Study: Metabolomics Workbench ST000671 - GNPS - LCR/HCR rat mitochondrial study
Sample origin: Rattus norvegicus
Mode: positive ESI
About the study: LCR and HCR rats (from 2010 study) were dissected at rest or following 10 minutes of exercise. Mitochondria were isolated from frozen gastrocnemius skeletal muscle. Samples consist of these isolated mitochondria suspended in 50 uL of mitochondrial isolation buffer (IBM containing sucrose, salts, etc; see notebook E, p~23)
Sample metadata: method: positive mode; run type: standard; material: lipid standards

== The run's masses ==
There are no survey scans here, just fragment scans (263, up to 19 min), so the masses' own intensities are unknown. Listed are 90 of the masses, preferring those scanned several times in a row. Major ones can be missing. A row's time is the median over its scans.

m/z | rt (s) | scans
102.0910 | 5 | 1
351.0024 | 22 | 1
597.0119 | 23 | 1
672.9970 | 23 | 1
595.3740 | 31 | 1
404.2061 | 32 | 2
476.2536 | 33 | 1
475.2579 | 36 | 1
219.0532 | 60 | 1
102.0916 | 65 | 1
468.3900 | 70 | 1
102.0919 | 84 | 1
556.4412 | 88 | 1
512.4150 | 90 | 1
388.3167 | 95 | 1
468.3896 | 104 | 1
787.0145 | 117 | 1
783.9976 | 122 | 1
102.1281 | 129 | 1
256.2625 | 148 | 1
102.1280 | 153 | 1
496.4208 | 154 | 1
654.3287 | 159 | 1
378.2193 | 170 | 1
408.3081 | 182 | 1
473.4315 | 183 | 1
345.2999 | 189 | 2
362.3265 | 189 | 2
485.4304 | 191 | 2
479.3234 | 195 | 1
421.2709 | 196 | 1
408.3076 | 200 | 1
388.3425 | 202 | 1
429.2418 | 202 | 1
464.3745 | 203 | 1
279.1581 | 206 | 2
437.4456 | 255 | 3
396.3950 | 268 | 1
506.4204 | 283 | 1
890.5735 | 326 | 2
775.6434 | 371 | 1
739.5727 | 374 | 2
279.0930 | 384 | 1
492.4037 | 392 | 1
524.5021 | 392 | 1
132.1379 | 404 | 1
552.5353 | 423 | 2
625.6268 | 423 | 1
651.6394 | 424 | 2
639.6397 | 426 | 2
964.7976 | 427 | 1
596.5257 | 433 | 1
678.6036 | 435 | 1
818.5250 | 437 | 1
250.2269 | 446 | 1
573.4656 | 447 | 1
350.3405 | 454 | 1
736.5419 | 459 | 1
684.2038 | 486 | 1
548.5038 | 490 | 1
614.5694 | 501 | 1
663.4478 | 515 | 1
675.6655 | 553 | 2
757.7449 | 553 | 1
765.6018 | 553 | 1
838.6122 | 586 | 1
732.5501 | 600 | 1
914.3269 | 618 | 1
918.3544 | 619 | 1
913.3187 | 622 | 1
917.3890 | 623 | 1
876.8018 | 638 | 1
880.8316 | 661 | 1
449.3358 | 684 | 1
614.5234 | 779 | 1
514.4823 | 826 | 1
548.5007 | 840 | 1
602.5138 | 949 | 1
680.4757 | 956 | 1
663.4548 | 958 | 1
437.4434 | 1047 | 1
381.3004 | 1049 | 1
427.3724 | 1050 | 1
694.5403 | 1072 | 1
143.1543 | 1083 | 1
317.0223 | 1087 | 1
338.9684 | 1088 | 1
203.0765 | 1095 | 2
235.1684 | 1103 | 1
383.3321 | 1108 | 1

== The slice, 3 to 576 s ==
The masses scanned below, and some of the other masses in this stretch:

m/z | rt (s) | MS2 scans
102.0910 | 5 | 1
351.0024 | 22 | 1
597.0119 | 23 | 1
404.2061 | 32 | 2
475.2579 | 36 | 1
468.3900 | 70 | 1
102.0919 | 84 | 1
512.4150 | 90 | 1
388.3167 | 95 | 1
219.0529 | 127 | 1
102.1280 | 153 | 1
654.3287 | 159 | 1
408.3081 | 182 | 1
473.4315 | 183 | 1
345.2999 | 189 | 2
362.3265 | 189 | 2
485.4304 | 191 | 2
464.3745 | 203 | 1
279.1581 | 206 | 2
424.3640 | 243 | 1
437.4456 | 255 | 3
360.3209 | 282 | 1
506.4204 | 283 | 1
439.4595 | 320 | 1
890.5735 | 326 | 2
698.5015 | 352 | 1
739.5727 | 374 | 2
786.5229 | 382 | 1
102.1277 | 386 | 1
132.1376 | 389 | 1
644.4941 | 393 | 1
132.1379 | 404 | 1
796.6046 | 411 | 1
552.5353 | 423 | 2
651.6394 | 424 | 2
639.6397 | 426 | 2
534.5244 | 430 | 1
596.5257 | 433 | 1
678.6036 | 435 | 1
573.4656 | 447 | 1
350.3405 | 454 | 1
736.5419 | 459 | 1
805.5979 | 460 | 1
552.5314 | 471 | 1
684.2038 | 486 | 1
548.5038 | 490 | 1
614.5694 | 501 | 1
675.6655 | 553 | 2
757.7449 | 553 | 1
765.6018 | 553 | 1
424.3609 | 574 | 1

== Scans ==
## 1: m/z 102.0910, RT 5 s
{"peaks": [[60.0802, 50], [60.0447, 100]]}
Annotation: Ion formula probably C5H12NO+.
Peaks: m/z 60.0802 C3H10N+ (loss of C2H2O) | m/z 60.0447 C2H6NO+ (loss of C3H6)

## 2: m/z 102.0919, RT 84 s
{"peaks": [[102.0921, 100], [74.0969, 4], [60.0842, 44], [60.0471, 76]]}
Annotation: Ion formula probably C5H12NO+.

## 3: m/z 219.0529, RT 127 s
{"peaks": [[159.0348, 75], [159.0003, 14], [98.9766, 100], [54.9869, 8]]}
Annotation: Reads as metal adduct ion.

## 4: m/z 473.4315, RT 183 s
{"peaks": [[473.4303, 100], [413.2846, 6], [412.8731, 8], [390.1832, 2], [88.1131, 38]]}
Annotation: Small ions: 88.1131 C5H14N+. Candidate ion formulas, none certain: C27H57N2O4+ 0.17.

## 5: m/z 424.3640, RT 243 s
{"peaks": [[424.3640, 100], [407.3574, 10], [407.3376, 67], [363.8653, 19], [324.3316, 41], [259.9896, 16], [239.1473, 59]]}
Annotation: [M+NH4]+ of C22H46O6; probably Laureth-5, CCCCCCCCCCCCOCCOCCOCCOCCOCCO or a near isomer.

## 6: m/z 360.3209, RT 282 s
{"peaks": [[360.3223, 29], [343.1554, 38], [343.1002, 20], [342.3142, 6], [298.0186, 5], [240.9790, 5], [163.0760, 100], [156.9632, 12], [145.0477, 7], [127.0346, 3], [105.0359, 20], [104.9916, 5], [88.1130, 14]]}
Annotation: Ion formula probably C22H43NNaO+. This ion alone may not settle the call. Much of the strong signal is not assigned to this ion.

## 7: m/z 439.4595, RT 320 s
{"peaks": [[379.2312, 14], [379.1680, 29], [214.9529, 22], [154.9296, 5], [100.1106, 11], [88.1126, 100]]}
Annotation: Ion formula C28H59N2O+; adduct and structure open.
Peaks: m/z 88.1126 C5H14N+

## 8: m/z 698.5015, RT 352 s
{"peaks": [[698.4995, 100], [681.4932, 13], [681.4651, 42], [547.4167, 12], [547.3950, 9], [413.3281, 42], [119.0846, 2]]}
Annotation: Ion formula probably C42H68NO7+.
Peaks: m/z 698.4995 C42H68NO7+ precursor | m/z 681.4932 C42H67NO6+• | m/z 547.4167 C37H55O3+ (loss of C5H13NO4) | m/z 413.3281 C24H45O5+ | m/z 119.0846 C9H11+

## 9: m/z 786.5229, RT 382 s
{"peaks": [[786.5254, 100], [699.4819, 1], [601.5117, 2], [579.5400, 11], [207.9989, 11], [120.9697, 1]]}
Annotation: Ion C40H78NNaO10P+, likely [M+Na]+ of C40H78NO10P; structure open. Likely class: Glycerophospholipids.
Peaks: m/z 786.5254 C40H78NNaO10P+ precursor | m/z 207.9989 C3H8NNaO6P+ | m/z 120.9697 C2H2O4P+

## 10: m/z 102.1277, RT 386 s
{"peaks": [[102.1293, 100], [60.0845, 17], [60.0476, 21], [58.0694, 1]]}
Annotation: Ion formula probably C6H16N+.

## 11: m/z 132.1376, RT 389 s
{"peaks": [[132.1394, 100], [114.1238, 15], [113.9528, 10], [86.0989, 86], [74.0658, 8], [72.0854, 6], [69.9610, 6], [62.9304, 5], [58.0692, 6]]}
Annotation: Ion formula probably C7H18NO+. The call may need more than this one scan.

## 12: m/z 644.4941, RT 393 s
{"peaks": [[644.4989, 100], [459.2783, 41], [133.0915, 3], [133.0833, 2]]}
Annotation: Ion formula probably C32H70NO11+. The call may need more than this one scan.
Peaks: m/z 644.4989 C32H70NO11+ precursor | m/z 459.2783 C20H43O11+ (loss of C12H27N)
Candidates for C32H66O11 [M+NH4]+, with the chance of each: CCCCCCCCCCCCOCCOCCOCCOCCOCCOCCOCCOCCOCCOCCO, p=31% | none of these, p=69%

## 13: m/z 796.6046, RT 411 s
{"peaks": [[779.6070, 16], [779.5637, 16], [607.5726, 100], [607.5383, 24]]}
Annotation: Ion formula probably C42H87NO10P+. This scan alone may not settle the call.

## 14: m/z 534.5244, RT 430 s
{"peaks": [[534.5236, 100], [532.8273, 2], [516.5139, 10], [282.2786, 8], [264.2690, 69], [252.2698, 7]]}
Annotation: Ion formula C35H68NO2+; adduct and structure open. Likely class: Sphingolipids.
Peaks: m/z 534.5236 C35H68NO2+ precursor | m/z 516.5139 C35H66NO+ (loss of H2O) | m/z 282.2786 C18H36NO+ | m/z 264.2690 C18H34N+ | m/z 252.2698 C17H34N+

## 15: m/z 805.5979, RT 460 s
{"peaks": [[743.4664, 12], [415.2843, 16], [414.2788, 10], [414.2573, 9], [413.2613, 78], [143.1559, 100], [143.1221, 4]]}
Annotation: Ion formula probably C46H86KO8+. This ion alone may not settle the call.

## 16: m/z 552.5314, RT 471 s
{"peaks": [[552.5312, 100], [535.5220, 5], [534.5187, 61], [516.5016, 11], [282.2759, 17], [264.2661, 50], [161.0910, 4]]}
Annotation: Ion formula probably C35H70NO3+. This scan alone may not settle the call.

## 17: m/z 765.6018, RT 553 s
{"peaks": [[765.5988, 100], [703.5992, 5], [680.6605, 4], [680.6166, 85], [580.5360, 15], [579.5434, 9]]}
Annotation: Ion formula probably C47H82NaO6+. This ion alone may not settle the call.

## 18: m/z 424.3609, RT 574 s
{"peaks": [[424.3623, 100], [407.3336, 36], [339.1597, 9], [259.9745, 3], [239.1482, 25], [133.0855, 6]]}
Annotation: Losses from the precursor: NH3 to 407.3336. Candidate ion formulas, none certain: C26H50NOS+ 0.49.

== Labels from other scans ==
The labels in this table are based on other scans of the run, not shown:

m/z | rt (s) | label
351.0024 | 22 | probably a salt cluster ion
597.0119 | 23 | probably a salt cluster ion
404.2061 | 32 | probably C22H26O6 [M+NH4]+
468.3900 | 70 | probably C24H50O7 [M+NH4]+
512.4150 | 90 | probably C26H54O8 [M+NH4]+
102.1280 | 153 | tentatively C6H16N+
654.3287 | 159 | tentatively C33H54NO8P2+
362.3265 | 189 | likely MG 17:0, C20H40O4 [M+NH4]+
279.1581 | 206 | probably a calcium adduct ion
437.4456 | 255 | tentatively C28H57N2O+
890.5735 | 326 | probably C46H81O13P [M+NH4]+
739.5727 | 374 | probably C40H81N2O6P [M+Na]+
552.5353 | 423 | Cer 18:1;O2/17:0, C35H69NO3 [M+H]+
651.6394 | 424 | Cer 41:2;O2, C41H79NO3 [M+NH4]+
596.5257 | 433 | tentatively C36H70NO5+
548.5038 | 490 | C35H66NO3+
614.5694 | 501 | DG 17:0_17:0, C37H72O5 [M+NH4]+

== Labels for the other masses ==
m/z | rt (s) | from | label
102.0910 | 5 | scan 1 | tentatively C5H12NO+
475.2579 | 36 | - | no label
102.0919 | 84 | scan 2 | tentatively C5H12NO+
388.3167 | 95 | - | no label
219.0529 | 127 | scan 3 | probably a metal adduct ion
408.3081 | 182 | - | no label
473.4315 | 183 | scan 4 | no label
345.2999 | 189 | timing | probably [M+H]+ of the molecule that gives 362.3265 (likely MG 17:0)
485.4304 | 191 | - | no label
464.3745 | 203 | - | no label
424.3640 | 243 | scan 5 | likely Laureth-5 or an isomer, C22H46O6 [M+NH4]+, usually a lab contaminant
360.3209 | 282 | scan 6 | tentatively C22H43NNaO+ (the spectrum may be mixed)
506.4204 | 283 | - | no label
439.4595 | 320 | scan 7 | C28H59N2O+
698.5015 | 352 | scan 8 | tentatively C42H68NO7+
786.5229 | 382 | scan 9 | probably C40H78NO10P [M+Na]+
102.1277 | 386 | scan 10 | tentatively C6H16N+
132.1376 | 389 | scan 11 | tentatively C7H18NO+
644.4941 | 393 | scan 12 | tentatively C32H70NO11+
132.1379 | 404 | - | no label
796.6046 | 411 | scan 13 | tentatively C42H87NO10P+
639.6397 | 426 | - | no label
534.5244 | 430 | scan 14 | C35H68NO2+
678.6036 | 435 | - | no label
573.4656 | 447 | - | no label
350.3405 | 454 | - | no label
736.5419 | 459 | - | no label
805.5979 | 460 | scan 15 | tentatively C46H86KO8+
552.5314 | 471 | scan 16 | tentatively C35H70NO3+
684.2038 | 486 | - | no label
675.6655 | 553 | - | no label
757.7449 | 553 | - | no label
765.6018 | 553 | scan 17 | tentatively C47H82NaO6+
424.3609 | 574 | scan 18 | no label

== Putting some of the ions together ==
- At 189 s, 2 masses probably come from one molecule, likely MG 17:0 (C20H40O4): 362.3265 [M+NH4]+ and 345.2999 [M+H]+.